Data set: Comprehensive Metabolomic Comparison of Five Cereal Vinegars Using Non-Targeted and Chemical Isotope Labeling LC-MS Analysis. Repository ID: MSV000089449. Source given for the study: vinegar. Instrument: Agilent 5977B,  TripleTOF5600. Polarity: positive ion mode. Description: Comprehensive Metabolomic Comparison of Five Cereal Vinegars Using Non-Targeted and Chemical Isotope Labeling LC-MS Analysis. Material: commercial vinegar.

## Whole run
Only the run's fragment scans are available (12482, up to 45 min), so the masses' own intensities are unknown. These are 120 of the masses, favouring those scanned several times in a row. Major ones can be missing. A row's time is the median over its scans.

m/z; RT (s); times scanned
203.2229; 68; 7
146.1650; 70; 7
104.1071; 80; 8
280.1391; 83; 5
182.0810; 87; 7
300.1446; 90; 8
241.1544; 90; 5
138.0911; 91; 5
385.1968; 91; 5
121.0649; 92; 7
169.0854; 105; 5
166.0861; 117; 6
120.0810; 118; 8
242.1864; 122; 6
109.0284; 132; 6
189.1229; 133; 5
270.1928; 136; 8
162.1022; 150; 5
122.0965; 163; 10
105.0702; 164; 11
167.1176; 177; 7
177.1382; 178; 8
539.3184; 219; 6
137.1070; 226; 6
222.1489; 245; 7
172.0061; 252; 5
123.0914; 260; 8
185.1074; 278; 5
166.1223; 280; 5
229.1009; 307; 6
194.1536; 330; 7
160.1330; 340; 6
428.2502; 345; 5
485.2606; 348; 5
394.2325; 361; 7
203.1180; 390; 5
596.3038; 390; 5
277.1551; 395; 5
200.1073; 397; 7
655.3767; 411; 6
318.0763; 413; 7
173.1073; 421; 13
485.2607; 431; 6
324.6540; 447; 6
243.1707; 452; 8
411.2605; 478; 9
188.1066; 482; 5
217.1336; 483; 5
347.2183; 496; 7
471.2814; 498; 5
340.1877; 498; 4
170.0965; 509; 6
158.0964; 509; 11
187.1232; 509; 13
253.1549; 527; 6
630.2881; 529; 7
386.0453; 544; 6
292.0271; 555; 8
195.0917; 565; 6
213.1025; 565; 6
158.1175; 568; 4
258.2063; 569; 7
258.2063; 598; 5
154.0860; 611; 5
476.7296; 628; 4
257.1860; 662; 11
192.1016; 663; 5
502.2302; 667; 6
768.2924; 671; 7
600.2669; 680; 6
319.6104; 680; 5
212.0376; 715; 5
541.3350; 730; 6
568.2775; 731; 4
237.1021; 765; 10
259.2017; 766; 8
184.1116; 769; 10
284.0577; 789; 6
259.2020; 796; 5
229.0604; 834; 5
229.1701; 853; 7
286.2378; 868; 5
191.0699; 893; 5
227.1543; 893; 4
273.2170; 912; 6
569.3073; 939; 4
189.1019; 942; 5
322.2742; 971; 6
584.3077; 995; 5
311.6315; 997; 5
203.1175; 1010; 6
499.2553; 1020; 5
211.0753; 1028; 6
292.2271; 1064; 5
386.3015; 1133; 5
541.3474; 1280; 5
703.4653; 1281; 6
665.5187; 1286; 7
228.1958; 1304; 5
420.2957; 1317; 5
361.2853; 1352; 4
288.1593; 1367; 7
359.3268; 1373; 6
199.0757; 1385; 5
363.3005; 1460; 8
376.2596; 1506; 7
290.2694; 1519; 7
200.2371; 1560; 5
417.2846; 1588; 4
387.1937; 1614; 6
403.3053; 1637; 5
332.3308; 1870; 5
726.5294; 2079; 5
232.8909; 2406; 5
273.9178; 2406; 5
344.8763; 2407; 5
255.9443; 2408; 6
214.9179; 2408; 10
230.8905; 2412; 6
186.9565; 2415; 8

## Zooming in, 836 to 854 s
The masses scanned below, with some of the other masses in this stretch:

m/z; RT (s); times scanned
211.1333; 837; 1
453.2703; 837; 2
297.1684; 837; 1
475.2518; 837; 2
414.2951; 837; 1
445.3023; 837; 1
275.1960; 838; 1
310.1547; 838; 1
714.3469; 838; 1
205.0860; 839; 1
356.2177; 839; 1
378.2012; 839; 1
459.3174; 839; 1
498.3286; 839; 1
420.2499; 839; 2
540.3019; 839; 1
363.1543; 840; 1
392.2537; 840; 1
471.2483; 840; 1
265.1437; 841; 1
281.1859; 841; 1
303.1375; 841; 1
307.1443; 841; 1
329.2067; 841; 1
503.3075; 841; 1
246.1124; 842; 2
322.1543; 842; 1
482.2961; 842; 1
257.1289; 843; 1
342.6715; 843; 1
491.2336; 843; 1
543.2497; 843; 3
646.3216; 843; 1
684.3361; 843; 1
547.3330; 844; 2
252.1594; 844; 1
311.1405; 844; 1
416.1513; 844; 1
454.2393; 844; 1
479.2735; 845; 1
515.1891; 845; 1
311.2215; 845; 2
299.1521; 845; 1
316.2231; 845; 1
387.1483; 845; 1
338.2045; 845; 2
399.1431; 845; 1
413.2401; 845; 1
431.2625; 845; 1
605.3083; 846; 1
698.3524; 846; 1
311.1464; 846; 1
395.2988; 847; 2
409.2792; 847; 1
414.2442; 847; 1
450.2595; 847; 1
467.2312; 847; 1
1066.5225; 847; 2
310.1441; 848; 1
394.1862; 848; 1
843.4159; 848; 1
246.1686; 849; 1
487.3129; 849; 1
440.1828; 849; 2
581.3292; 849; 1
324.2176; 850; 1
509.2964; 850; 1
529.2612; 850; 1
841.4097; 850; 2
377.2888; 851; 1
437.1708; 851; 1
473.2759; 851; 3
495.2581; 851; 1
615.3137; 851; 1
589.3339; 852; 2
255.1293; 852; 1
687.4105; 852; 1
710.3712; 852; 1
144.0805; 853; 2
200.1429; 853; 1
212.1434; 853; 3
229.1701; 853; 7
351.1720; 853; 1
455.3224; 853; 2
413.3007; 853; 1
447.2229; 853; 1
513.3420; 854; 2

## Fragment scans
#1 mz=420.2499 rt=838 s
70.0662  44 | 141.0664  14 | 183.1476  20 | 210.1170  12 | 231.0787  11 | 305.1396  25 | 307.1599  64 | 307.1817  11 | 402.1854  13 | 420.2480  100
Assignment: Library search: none. No confident formula. Small ions: 70.0662 C4H8N+. Often a marker: 70.0662 (proline immonium); isomers are possible.

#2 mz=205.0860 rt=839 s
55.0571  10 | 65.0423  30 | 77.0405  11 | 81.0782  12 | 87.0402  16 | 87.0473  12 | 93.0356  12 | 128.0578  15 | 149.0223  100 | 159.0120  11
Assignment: Tentative composition C12H13O3+. This spectrum alone may not be enough to confirm it. Some main peaks are unassigned, so the spectrum may be mixed.

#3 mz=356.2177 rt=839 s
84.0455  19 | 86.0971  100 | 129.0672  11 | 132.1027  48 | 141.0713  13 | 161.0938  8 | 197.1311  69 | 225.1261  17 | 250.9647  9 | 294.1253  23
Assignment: The ion is C17H30N3O5+.
Peak formulas, by exact mass:
225.1261: C14H15N3+•
141.0713: C11H9+
132.1027: C6H14NO2+
129.0672: C5H9N2O2+
86.0971: C5H12N+
84.0455: C4H6NO+

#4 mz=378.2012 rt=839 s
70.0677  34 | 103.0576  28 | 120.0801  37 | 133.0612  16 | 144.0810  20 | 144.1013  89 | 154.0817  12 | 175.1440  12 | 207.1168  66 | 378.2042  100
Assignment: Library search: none. No confident formula. Small ions: 144.0810 C10H10N+.

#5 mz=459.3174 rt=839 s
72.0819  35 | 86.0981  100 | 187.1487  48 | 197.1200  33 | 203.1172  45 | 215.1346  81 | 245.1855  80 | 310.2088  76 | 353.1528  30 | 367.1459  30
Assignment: Tentative composition C22H43N4O6+.
Peak formulas, by exact mass:
245.1855: C12H25N2O3+
203.1172: C12H15N2O+
197.1200: C14H15N+•
187.1487: C14H19+
72.0819: C4H10N+

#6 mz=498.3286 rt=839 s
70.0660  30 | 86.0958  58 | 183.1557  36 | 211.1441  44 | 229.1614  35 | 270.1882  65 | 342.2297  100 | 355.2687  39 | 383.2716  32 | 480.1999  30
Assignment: Tentative composition C24H44N5O6+.
Peak formulas, by exact mass:
383.2716: C22H33N5O+•
342.2297: C18H32NO5+
211.1441: C11H19N2O2+
86.0958: C5H12N+
70.0660: C4H8N+

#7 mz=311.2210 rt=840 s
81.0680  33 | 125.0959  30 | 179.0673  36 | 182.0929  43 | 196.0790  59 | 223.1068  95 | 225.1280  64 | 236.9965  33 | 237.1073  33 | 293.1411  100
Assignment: Tentative composition C18H31O4+. This spectrum alone may not be enough to confirm it. Some main peaks are unassigned, so the spectrum may be mixed.

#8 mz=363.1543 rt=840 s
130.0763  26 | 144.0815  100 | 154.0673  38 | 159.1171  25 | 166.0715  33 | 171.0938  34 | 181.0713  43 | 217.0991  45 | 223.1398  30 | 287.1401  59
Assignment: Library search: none. No confident formula. Neutral losses: C6H10O4 to 217.0991. Small ions: 159.1171 C12H15+, 144.0815 C10H10N+.

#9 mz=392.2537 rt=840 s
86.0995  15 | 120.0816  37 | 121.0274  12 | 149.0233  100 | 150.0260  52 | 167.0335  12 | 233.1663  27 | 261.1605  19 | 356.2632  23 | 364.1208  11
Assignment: Tentative composition C21H34N3O4+. This spectrum alone may not be enough to confirm it.
Peak formulas, by exact mass:
261.1605: C15H21N2O2+
233.1663: C14H21N2O+
167.0335: C8H7O4+
149.0233: C8H5O3+
121.0274: C5H3N3O+•
120.0816: C8H10N+
Possible structures for C21H33N3O4 [M+H]+ (probability):
CC(C)(C)C(=O)Nc1cc(NC(=O)C(C)(C)C)c(O)c(NC(=O)C(C)(C)C)c1 (in silico), p=0.12
not listed, p=0.88

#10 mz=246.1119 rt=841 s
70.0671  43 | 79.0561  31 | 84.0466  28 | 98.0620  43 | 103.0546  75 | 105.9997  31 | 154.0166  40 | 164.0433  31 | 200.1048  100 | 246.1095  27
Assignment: Tentative composition C14H16NO3+. Some main peaks are unassigned, so the spectrum may be mixed.

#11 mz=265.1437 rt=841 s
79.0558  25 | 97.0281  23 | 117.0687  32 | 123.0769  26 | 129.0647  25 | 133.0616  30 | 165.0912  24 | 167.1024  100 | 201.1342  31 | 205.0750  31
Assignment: C15H21O4+; most likely C15H20O4 as [M+H]+. No structure assigned. Some main peaks are unassigned, so the spectrum may be mixed.

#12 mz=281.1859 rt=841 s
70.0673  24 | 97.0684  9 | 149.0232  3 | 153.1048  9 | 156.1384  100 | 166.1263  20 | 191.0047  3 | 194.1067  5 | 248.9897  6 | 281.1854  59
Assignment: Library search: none. Formula candidates: C15H25N2O3+ 0.18.

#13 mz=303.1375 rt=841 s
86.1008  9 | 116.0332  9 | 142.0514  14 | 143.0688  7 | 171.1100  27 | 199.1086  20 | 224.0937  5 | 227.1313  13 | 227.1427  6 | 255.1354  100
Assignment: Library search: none. No confident formula. Neutral losses: CH4S to 255.1354.

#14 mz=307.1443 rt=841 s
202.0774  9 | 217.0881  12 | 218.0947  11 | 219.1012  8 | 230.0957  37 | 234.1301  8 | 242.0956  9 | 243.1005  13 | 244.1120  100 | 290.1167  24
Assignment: C19H19N2O2+; most likely C19H18N2O2 as [M+H]+. No structure assigned.
Peak formulas, by exact mass:
290.1167: C19H16NO2+
244.1120: C18H14N+
242.0956: C18H12N+
234.1301: C17H16N+
230.0957: C17H12N+
217.0881: C16H11N+•
Possible structures for C19H18N2O2 [M+H]+ (probability):
O=C(O)C1Cc2c([nH]c3ccccc23)C(Cc2ccccc2)N1, p=0.21
CC1(c2ccccc2)NC(C(=O)O)Cc2c1[nH]c1ccccc21, p=0.03
not listed, p=0.76

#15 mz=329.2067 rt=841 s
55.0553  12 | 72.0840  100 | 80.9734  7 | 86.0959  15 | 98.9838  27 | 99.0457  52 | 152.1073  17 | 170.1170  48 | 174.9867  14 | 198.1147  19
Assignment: C16H29N2O5+; most likely C16H28N2O5 as [M+H]+. No structure assigned. Some main peaks are unassigned, so the spectrum may be mixed.

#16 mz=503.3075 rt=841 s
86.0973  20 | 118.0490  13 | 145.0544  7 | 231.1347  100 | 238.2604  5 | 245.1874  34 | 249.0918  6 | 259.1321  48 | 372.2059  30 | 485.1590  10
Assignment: C23H43N4O8+; most likely C23H42N4O8 as [M+H]+. No structure assigned.
Peak formulas, by exact mass:
372.2059: C21H28N2O4+•
249.0918: C17H13O2+
245.1874: C12H25N2O3+
231.1347: C10H19N2O4+
86.0973: C5H12N+

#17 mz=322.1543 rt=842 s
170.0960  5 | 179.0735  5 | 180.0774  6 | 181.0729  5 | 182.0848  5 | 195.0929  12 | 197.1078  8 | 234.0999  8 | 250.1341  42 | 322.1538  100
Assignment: C19H20N3O2+; most likely C19H19N3O2 as [M+H]+. No structure assigned.
Peak formulas, by exact mass:
322.1538: C19H20N3O2+ (precursor)
250.1341: C16H16N3+
197.1078: C13H13N2+
195.0929: C13H11N2+
182.0848: C12H10N2+•
180.0774: C8H10N3O2+
179.0735: C13H9N+•
170.0960: C12H12N+
Possible structures (probability):
CN(C)c1ccc(C=C(C#N)c2cc[n+](CCC(=O)O)cc2)cc1 as [M]+, p=0.13
CC(c1nc(-c2cccnc2)c(-c2ccccc2)[nH]1)C1OCCO1 as [M+H]+, p=0.04
not listed, p=0.83

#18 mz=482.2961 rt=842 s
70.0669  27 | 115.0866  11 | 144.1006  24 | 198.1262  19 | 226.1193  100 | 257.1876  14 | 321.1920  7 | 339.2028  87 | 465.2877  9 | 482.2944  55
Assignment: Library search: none. No confident formula. Small ions: 115.0866 C5H11N2O+.

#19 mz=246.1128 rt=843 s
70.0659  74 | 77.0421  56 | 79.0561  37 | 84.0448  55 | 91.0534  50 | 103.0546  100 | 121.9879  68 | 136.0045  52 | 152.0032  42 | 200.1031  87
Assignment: Tentative composition C14H16NO3+. Some main peaks are unassigned, so the spectrum may be mixed.

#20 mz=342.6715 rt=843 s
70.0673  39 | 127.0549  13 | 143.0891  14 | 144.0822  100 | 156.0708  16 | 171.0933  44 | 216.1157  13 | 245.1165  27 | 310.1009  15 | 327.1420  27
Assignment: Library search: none. No confident formula. Small ions: 127.0549 C10H7+.

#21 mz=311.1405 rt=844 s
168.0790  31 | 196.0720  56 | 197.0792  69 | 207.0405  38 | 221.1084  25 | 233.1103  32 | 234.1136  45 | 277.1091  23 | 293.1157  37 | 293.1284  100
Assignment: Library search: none. No confident formula.

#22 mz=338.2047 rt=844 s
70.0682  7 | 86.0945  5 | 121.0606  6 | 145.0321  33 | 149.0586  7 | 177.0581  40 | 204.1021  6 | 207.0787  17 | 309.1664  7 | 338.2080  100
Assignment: The ion is C15H29N3NaO4+. Another ion of the same compound would help confirm this.

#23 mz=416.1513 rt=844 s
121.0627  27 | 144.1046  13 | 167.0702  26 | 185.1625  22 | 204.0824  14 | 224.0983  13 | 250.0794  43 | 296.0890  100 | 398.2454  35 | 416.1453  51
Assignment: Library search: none. No confident formula.

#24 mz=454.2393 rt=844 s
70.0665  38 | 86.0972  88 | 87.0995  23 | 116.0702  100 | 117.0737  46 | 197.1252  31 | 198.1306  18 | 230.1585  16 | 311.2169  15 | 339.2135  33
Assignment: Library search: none. No confident formula. Small ions: 116.0702 C5H10NO2+, 86.0972 C5H12N+. Often a marker: 86.0972 (leucine or isoleucine immonium); isomers are possible.

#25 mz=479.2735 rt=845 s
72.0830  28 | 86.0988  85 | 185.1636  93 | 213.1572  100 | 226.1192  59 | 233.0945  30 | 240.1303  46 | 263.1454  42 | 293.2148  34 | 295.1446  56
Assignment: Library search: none. No confident formula.

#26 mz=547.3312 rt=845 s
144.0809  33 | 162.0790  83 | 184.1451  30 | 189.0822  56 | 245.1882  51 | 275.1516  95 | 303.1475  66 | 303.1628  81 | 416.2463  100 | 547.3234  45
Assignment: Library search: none. No confident formula. Small ions: 144.0809 C10H10N+.

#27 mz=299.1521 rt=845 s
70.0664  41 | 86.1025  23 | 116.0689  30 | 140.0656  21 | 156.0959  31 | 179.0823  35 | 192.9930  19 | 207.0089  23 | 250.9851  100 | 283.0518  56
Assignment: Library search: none. No confident formula. Small ions: 70.0664 C4H8N+. Often a marker: 70.0664 (proline immonium); isomers are possible.

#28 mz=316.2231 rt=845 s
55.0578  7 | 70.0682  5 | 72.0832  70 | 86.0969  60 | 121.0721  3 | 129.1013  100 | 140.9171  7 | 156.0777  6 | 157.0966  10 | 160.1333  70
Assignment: C15H30N3O4+; most likely C15H29N3O4 as [M+H]+. No structure assigned.

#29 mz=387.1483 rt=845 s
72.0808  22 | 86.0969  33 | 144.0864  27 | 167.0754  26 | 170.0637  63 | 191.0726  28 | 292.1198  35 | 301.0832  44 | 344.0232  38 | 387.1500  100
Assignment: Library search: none. No confident formula. Small ions: 86.0969 C5H12N+, 72.0808 C4H10N+. Often a marker: 86.0969 (leucine or isoleucine immonium); isomers are possible.

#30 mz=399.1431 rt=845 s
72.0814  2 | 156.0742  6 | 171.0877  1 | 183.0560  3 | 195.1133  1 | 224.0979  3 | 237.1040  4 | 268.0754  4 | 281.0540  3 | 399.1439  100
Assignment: Tentative composition C20H24NaO7+. Another ion of the same compound would help confirm this.

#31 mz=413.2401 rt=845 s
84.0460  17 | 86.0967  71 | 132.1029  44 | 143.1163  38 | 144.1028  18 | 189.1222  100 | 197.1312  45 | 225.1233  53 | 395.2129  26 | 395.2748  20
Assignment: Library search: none. No confident formula. Small ions: 144.1028 C7H14NO2+, 132.1029 C6H14NO2+, 86.0967 C5H12N+. Often a marker: 86.0967 (leucine or isoleucine immonium); isomers are possible.

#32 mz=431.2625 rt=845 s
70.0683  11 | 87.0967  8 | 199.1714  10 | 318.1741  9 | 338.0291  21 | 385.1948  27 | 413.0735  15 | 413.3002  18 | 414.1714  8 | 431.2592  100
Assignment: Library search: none. No confident formula.

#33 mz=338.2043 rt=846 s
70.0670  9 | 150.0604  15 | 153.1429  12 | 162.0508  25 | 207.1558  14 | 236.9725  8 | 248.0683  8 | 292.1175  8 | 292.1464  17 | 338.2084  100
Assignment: The ion is C15H29N3NaO4+. Another ion of the same compound would help confirm this.

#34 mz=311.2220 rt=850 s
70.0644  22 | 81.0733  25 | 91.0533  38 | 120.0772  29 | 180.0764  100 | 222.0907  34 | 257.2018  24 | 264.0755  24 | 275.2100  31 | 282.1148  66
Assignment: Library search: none. No confident formula. Small ions: 70.0644 C4H8N+. Often a marker: 70.0644 (proline immonium); isomers are possible.

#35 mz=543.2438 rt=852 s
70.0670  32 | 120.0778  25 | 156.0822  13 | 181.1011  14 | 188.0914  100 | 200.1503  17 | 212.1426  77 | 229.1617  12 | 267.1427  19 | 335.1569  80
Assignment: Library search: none. No confident formula. Small ions: 156.0822 C11H10N+.

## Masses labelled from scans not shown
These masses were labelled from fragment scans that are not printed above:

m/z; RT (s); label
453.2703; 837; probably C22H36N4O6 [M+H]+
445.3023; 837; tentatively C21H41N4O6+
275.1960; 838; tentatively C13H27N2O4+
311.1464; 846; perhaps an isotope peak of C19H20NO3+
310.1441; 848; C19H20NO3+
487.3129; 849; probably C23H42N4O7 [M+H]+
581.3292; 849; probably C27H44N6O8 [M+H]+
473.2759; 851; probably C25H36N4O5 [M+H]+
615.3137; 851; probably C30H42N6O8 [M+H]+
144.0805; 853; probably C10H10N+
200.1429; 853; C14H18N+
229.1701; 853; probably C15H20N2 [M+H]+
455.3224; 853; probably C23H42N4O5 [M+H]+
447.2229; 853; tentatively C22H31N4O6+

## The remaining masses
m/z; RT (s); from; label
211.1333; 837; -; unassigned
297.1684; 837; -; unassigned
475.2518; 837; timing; probably [M+Na]+ of the molecule that gives 453.2703 (C22H36N4O6)
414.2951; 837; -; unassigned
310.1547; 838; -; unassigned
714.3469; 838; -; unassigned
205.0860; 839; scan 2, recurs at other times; tentatively C12H13O3+ (the spectrum may be mixed) (perhaps background, or a peak's tail)
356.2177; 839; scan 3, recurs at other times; C17H30N3O5+ (perhaps background, or a peak's tail)
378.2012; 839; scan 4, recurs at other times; unassigned (perhaps background, or a peak's tail)
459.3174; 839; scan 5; tentatively C22H43N4O6+
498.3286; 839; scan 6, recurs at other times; tentatively C24H44N5O6+ (perhaps background, or a peak's tail)
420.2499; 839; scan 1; unassigned
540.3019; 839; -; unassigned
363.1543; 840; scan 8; unassigned
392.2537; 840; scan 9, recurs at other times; tentatively C21H34N3O4+ (perhaps background, or a peak's tail)
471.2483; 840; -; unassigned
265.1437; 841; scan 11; probably C15H20O4 [M+H]+ (the spectrum may be mixed)
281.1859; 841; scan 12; unassigned
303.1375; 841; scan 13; unassigned
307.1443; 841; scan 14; probably C19H18N2O2 [M+H]+
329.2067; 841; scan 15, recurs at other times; probably C16H28N2O5 [M+H]+ (the spectrum may be mixed) (perhaps background, or a peak's tail)
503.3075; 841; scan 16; probably C23H42N4O8 [M+H]+
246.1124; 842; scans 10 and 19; tentatively C14H16NO3+ (the spectrum may be mixed)
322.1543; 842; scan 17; probably C19H19N3O2 [M+H]+
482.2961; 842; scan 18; unassigned
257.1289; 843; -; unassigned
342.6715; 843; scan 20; unassigned
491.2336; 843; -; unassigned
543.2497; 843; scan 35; unassigned
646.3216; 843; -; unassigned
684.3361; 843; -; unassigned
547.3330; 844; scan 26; unassigned
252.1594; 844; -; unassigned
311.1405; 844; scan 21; unassigned
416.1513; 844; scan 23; unassigned
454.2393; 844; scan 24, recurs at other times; unassigned (perhaps background, or a peak's tail)
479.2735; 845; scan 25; unassigned
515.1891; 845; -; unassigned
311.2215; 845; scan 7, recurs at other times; tentatively C18H31O4+ (the spectrum may be mixed) (perhaps background, or a peak's tail)
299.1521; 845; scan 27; unassigned
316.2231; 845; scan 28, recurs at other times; probably C15H29N3O4 [M+H]+ (perhaps background, or a peak's tail)
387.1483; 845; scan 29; unassigned
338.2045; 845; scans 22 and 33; probably C15H29N3NaO4+
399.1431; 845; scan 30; tentatively C20H24NaO7+
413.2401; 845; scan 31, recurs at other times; unassigned (perhaps background, or a peak's tail)
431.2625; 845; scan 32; unassigned
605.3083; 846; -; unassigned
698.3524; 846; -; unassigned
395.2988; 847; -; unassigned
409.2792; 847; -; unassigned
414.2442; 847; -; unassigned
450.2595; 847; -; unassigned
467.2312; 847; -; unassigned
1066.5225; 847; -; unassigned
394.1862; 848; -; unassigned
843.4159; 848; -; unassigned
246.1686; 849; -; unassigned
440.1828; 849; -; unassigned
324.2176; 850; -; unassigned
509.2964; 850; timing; probably [M+Na]+ of the molecule that gives 487.3129 (C23H42N4O7)
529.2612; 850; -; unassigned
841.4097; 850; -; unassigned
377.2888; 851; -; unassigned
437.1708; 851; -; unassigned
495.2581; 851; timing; probably [M+Na]+ of the molecule that gives 473.2759 (C25H36N4O5)
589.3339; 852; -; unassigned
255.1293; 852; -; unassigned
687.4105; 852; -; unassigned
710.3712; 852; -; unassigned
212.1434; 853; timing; probably [M+H-NH3]+ of the molecule that gives 229.1701 (C15H20N2)
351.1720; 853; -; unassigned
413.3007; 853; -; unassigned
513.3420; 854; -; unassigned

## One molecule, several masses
- At 837 s, 2 masses probably come from one molecule, C22H36N4O6: 453.2703 [M+H]+ and 475.2518 [M+Na]+.
- At 849 s, 2 masses probably come from one molecule, C23H42N4O7: 487.3129 [M+H]+ and 509.2964 [M+Na]+.
- At 851 s, 2 masses probably come from one molecule, C25H36N4O5: 473.2759 [M+H]+ and 495.2581 [M+Na]+.
- At 853 s, 2 masses probably come from one molecule, C15H20N2: 229.1701 [M+H]+ and 212.1434 [M+H-NH3]+.